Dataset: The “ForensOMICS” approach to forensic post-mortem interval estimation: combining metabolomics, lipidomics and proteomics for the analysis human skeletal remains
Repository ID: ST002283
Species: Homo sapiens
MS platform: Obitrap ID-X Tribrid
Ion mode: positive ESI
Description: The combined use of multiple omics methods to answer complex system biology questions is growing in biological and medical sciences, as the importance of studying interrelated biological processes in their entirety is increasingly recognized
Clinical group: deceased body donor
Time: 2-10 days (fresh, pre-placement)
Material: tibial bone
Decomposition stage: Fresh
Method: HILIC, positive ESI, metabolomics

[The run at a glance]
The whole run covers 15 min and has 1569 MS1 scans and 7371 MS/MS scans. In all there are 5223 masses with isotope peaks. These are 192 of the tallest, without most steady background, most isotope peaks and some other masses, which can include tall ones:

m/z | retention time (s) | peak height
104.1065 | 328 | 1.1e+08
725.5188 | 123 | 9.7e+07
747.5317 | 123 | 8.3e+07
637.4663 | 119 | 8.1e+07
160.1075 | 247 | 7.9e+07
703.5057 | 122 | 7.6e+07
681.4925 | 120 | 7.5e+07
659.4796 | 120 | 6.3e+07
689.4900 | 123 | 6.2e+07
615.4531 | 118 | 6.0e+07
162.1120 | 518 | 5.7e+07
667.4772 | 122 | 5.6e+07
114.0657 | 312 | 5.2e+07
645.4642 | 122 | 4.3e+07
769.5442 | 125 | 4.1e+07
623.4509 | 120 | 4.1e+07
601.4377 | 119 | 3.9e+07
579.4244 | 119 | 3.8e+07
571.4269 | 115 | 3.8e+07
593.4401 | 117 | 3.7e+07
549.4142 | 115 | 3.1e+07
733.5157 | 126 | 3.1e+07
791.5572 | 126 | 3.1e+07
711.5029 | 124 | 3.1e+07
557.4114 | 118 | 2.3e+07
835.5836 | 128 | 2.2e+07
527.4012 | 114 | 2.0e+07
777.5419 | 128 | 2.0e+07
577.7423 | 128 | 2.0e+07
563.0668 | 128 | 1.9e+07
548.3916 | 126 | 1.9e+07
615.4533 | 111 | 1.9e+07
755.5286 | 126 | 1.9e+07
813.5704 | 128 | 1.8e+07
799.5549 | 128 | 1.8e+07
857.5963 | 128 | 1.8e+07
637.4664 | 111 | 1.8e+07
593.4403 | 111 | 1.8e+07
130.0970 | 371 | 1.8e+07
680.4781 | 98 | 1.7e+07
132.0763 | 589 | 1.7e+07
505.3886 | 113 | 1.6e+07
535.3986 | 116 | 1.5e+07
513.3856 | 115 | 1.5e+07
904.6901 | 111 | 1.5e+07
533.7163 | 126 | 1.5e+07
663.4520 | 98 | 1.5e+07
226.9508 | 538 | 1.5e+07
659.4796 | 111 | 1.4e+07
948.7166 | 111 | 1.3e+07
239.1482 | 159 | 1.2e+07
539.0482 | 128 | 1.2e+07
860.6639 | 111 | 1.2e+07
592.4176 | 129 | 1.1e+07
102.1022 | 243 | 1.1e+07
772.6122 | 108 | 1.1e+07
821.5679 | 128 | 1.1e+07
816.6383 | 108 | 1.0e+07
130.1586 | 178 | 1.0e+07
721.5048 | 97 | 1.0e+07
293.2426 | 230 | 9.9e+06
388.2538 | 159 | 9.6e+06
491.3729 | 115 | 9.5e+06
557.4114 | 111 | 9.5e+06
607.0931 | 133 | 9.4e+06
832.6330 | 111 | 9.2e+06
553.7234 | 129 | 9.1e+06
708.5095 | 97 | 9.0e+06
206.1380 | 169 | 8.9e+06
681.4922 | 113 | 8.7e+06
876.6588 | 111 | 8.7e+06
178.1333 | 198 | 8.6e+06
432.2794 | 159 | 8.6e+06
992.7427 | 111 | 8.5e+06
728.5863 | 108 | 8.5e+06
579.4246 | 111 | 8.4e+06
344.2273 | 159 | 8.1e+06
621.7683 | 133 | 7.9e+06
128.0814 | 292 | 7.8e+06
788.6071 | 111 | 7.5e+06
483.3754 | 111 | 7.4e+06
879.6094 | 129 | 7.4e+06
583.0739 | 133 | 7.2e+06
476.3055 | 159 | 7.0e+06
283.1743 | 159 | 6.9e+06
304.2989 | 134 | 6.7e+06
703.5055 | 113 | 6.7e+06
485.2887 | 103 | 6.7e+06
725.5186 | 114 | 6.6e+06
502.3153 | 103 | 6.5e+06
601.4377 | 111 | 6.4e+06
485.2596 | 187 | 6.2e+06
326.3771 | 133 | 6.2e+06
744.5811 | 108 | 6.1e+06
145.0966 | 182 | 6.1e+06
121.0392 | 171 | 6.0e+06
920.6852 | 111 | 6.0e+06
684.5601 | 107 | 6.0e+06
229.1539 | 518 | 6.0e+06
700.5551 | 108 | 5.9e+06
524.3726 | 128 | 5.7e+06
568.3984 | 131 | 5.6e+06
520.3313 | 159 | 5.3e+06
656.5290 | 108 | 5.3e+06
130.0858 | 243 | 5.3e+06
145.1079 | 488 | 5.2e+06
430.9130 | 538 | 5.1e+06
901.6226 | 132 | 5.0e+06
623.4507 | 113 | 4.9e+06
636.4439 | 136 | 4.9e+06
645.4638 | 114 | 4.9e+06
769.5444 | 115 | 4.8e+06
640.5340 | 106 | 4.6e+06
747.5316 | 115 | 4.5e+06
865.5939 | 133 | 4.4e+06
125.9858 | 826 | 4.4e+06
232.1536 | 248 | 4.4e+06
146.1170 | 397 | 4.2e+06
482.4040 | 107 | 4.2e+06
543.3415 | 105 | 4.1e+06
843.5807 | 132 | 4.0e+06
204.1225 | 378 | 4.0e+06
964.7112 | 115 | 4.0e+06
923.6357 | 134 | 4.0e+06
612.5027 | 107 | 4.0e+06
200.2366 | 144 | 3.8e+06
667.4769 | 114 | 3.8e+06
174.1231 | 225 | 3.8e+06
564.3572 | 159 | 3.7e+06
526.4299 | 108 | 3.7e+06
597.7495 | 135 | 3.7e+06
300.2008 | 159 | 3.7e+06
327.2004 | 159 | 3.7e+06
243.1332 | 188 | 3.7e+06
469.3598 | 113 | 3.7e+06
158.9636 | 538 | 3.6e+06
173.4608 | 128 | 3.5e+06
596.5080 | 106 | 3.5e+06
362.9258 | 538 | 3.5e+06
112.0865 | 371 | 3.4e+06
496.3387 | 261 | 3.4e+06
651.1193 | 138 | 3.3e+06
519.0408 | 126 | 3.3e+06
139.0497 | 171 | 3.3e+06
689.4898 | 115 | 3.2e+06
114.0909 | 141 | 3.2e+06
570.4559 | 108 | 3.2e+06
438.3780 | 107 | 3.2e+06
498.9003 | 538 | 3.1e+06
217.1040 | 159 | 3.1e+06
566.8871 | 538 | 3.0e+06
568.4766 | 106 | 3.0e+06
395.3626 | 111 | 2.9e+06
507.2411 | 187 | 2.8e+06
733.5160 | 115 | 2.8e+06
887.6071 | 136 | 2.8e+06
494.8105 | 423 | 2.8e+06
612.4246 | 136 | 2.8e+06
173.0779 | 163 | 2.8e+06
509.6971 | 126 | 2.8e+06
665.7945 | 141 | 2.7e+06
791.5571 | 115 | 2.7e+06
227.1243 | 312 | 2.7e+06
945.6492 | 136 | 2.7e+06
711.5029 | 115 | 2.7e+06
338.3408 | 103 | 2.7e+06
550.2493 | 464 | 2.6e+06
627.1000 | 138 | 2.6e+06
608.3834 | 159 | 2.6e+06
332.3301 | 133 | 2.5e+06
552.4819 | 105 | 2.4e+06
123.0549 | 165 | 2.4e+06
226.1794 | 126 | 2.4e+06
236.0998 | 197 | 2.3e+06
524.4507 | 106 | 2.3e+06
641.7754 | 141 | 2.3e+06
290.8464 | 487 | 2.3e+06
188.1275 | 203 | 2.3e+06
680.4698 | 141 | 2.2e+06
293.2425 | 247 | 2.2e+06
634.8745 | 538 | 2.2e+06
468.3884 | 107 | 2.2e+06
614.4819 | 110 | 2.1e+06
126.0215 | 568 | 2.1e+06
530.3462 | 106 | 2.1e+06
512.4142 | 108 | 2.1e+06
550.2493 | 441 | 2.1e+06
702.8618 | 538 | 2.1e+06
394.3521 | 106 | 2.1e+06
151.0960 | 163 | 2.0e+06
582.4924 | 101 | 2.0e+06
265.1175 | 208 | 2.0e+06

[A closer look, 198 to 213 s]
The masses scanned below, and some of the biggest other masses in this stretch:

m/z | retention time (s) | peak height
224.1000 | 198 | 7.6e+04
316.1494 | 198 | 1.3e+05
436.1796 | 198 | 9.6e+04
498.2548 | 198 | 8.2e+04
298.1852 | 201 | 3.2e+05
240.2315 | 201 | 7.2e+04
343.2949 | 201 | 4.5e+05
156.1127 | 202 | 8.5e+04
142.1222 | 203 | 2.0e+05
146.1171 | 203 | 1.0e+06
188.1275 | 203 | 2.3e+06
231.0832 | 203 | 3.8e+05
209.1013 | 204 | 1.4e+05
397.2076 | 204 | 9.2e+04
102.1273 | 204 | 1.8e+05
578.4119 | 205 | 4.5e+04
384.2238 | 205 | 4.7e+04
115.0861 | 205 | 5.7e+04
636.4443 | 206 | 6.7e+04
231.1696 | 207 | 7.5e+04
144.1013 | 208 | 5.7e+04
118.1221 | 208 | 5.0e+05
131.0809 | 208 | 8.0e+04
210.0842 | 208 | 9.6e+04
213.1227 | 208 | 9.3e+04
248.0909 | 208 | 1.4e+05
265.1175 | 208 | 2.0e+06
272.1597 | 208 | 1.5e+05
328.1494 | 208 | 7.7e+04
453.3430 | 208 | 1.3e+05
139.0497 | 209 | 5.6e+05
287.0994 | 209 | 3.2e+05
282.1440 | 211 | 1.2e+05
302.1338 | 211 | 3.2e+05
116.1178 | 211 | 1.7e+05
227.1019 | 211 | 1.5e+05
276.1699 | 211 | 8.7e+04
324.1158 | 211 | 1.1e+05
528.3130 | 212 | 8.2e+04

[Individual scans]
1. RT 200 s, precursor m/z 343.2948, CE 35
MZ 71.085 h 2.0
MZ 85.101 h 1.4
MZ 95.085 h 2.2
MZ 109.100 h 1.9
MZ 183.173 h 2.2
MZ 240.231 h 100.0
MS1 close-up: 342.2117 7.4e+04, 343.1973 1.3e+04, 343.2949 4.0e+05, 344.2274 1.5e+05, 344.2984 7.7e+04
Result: Putatively Lauramidopropyl betaine (C19H39N2O3, [M]+): CCCCCCCCCCCC(=O)NCCC[N+](C)(C)CC(=O)O Branching and double-bond position are not determined by this spectrum.
Peak assignments:
240.231 C15H30NO+ loss of C4H9NO2
109.100 C8H13+
95.085 C7H11+
85.101 C6H13+
71.085 C5H11+

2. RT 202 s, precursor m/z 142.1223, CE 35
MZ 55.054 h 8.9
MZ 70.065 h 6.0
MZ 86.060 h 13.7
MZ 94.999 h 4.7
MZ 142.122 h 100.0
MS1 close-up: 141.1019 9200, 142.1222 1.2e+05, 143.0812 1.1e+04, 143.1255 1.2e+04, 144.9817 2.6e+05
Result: Ion formula C8H16NO+; adduct and structure open. Possibly formed in the source. (p = 1.00).
Peak assignments:
142.122 precursor
86.060 C4H8NO+ loss of C4H8
70.065 C4H8N+ loss of C4H8O
55.054 C4H7+ loss of C4H9NO

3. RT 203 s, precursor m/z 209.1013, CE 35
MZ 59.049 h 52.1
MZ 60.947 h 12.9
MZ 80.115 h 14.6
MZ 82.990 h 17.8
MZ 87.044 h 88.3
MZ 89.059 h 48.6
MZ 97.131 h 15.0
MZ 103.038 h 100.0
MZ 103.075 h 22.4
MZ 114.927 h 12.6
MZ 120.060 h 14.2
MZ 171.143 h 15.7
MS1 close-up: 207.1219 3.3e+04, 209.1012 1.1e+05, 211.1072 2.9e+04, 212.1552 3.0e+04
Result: Ion formula C8H17O6+; adduct and structure open. (p = 0.97).
Peak assignments:
103.075 C5H11O2+ loss of C3H6O4
103.038 C4H7O3+ loss of C4H10O3
89.059 C4H9O2+ loss of C4H8O4
87.044 C4H7O2+ loss of C4H10O4
59.049 C3H7O+ loss of C5H10O5

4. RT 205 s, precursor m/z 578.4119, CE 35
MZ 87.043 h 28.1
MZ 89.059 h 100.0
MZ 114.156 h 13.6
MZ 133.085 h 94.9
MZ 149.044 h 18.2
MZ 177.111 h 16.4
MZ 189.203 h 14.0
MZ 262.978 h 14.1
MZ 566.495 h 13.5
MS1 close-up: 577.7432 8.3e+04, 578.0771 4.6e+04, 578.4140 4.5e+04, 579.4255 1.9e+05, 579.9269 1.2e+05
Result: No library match. No formula scored well. The spectrum may be mixed.

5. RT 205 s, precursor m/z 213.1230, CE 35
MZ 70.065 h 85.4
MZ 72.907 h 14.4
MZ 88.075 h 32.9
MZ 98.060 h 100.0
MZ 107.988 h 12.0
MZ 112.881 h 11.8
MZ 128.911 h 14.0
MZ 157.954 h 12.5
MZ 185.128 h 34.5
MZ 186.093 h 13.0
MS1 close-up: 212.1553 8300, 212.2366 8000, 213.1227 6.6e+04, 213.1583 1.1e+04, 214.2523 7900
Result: Ion C10H17N2O3+, likely [M+H]+ of C10H16N2O3; structure open. (p = 0.94).
Peak assignments:
185.128 C9H17N2O2+ loss of CO
98.060 C5H8NO+ loss of C5H9NO2
88.075 C4H10NO+ loss of C6H7NO2
70.065 C4H8N+ loss of C6H9NO3
Candidates for C10H16N2O3 [M+H]+, with the chance of each:
2-(morpholine-4-carbonyl)pyrrolidine-1-carbaldehyde, O=CN1CCCC1C(=O)N1CCOCC1, p=0.31
other, p=0.69

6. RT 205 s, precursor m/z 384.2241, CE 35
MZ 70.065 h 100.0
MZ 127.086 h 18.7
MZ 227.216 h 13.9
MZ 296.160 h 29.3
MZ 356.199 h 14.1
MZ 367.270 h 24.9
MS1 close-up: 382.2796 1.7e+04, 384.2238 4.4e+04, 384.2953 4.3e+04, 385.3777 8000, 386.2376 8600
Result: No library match. No formula scored well.

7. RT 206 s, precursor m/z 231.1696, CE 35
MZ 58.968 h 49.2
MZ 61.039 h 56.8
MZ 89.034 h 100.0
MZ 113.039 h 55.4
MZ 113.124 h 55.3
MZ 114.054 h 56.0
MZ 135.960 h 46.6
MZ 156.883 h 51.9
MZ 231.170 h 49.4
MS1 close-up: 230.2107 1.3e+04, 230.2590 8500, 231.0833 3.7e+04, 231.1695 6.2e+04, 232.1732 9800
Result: Ion formula C11H23N2O3+; adduct and structure open. This scan alone may not settle the call. (p = 0.95).
Peak assignments:
231.170 precursor
114.054 C5H8NO2+ loss of C6H15NO
113.039 C9H5+
89.034 C2H5N2O2+ loss of C9H18O

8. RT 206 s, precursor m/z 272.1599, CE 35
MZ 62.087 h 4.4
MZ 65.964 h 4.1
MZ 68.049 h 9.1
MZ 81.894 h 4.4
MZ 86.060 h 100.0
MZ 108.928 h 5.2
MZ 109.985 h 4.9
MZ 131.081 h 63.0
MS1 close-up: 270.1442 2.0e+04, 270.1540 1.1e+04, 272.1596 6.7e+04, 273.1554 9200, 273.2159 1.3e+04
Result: Ion C12H22N3O4+, likely [M+H]+ of C12H21N3O4; structure open. (p = 0.99).
Peak assignments:
131.081 C5H11N2O2+ loss of C7H11NO2
86.060 C4H8NO+ loss of C8H14N2O3
68.049 C4H6N+

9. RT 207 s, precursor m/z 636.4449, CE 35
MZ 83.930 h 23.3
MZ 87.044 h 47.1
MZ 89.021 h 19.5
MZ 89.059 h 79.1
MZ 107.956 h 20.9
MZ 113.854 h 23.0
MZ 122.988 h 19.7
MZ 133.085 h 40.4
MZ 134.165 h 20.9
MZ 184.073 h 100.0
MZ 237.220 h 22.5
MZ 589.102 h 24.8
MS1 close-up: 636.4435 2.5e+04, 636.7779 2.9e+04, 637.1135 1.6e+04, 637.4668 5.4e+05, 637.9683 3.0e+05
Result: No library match. No formula scored well. The spectrum may be mixed.

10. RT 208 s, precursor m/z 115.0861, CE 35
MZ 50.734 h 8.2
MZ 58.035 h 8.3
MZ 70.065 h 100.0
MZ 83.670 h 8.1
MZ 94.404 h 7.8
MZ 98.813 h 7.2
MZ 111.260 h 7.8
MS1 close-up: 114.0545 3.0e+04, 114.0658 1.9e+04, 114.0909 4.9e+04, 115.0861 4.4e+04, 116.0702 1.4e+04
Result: Ion formula C5H11N2O+; adduct and structure open. Possibly formed in the source. (p = 1.00).
Peak assignments:
70.065 C4H8N+ loss of CH3NO

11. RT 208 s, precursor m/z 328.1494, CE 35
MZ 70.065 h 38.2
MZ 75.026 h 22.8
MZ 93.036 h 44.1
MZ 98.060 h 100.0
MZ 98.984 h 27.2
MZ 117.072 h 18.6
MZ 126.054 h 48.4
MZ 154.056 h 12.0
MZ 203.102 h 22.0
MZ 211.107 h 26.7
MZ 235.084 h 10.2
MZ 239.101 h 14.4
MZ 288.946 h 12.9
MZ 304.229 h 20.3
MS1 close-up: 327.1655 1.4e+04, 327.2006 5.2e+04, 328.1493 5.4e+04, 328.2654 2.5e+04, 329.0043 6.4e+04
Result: Ion C14H22N3O6+, likely [M+H]+ of C14H21N3O6; structure open. (p = 0.96).
Peak assignments:
239.101 C11H15N2O4+ loss of C3H7NO2
235.084 C12H13NO4+•
211.107 C10H15N2O3+ loss of C4H7NO3
203.102 C8H15N2O4+ loss of C6H7NO2
126.054 C6H8NO2+
98.060 C5H8NO+
70.065 C4H8N+
Candidates for C14H21N3O6 [M+H]+, with the chance of each:
CC(NC(=O)C1CC(O)CN1C(=O)C1CCCN1C=O)C(=O)O (in silico), p=0.22
other, p=0.78

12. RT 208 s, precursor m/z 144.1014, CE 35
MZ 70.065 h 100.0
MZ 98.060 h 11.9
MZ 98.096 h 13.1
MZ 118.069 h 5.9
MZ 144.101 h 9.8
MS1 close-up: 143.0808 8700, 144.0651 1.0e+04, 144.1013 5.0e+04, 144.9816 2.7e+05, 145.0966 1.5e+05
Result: Ion formula C7H14NO2+; adduct and structure open. (p = 0.99).
Peak assignments:
144.101 precursor
98.096 C6H12N+ loss of CH2O2
98.060 C5H8NO+ loss of C2H6O
70.065 C4H8N+ loss of C3H6O2

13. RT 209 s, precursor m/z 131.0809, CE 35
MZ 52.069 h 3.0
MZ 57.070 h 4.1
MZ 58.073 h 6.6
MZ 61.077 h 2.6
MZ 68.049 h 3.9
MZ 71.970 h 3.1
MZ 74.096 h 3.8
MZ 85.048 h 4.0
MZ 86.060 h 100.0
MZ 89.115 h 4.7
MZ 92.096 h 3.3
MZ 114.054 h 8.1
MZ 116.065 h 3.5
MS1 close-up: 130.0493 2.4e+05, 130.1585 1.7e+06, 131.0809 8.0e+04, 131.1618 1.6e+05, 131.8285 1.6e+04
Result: Ion C5H11N2O2+, likely [M+H]+ of C5H10N2O2; structure open. This scan alone may not settle the call. (p = 0.86) The spectrum may be mixed.
Peak assignments:
114.054 C5H8NO2+ loss of NH3
86.060 C4H8NO+ loss of CH3NO
57.070 C4H9+ loss of CH2N2O2

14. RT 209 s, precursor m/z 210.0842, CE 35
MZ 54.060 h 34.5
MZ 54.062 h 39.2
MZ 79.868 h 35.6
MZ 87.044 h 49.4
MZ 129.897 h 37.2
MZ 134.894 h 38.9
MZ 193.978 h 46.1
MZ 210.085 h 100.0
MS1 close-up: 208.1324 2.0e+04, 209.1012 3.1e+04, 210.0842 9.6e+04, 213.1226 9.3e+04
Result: Tentative composition C7H13N3NaO3+. Another ion of the same compound would help confirm this. Some main peaks are unassigned, so the spectrum may be mixed.

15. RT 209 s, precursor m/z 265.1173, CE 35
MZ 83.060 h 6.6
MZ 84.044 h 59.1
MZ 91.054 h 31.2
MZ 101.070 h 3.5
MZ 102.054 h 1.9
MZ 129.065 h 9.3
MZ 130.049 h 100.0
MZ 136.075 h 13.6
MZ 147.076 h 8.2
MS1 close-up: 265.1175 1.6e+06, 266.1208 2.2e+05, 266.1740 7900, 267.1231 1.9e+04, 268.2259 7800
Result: [M+H]+, C13H16N2O4, N=C(O)CCC(N=C(O)Cc1ccccc1)C(=O)O, Phenylacetylglutamine [level 2].
Peak assignments:
147.076 C5H11N2O3+ loss of C8H6O
136.075 C8H10NO+ from *N=C(O)Cc1ccccc1
130.049 C5H8NO3+ from *C(CCC(=N)O)C(=O)O
129.065 C5H9N2O2+ loss of C8H8O2
102.054 C4H8NO2+ loss of C9H9NO2
101.070 C4H9N2O+ loss of C9H8O3
91.054 C7H7+ benzyl/tropylium
84.044 C4H6NO+ loss of C9H11NO3
83.060 C4H7N2+ loss of C9H10O4

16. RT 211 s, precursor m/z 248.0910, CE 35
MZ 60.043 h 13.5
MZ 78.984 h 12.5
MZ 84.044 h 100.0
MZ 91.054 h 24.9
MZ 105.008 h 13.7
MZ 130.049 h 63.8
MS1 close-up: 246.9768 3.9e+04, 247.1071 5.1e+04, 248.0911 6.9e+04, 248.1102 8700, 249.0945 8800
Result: Tentatively N-Phenylacetylglutamic acid, O=C(O)CCC(NC(=O)Cc1ccccc1)C(=O)O or a related isomer (C13H15NO5, [M+H-H2O]+). (p = 0.59).
Peak assignments:
130.049 C5H8NO3+ loss of C8H6O
91.054 C7H7+ loss of C6H7NO4
84.044 C4H6NO+ loss of C9H8O3
Candidates for C13H15NO5 [M+H-H2O]+, with the chance of each:
N-Phenylacetylglutamic acid, O=C(O)CCC(NC(=O)Cc1ccccc1)C(=O)O, p=0.42
other, p=0.58

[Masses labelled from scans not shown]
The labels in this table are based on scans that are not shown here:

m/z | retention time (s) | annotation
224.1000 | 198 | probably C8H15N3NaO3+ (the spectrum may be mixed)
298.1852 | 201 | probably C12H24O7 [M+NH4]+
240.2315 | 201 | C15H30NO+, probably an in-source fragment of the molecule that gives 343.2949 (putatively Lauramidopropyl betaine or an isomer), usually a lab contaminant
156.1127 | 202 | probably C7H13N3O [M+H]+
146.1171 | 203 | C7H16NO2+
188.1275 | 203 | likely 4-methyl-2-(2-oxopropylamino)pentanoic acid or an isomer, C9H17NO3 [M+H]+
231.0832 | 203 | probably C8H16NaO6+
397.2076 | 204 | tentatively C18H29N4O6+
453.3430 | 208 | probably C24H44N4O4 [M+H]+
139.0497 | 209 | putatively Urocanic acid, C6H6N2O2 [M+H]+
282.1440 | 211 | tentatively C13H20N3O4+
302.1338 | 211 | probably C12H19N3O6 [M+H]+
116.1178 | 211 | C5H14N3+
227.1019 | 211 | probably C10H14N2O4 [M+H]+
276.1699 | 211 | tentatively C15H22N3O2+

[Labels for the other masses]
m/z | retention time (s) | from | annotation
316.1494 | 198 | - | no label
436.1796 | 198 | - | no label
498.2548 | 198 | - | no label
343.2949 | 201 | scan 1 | putatively Lauramidopropyl betaine or an isomer, C19H39N2O3 [M]+, usually a lab contaminant
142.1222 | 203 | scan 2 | C8H16NO+
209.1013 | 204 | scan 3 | C8H17O6+
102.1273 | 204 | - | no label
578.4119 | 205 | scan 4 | no label
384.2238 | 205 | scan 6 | no label
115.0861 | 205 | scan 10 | C5H11N2O+
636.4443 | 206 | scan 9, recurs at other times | no label (perhaps background, or a peak's tail)
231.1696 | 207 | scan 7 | probably C11H23N2O3+
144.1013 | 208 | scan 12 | C7H14NO2+
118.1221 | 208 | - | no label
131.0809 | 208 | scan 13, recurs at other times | probably C5H10N2O2 [M+H]+ (the spectrum may be mixed) (perhaps background, or a peak's tail)
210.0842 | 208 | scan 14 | tentatively C7H13N3NaO3+ (the spectrum may be mixed)
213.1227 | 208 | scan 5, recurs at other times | probably C10H16N2O3 [M+H]+ (perhaps background, or a peak's tail)
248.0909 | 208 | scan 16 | tentatively N-Phenylacetylglutamic acid or an isomer, C13H15NO5 [M+H-H2O]+
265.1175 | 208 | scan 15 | putatively Phenylacetylglutamine, C13H16N2O4 [M+H]+
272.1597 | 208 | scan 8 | probably C12H21N3O4 [M+H]+
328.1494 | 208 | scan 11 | probably C14H21N3O6 [M+H]+
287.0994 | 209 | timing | probably [M+Na]+ of the molecule that gives 265.1175 (putatively Phenylacetylglutamine)
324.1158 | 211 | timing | probably [M+Na]+ of the molecule that gives 302.1338 (C12H19N3O6)
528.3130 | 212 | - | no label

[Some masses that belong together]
- At 201 s, 2 masses probably come from one molecule, putatively Lauramidopropyl betaine or an isomer (C19H39N2O3), usually a lab contaminant: 343.2949 [M]+ and 240.2315 fragment.
- At 208 s, 2 masses probably come from one molecule, putatively Phenylacetylglutamine (C13H16N2O4): 265.1175 [M+H]+ and 287.0994 [M+Na]+.
- At 211 s, 2 masses probably come from one molecule, C12H19N3O6: 302.1338 [M+H]+ and 324.1158 [M+Na]+.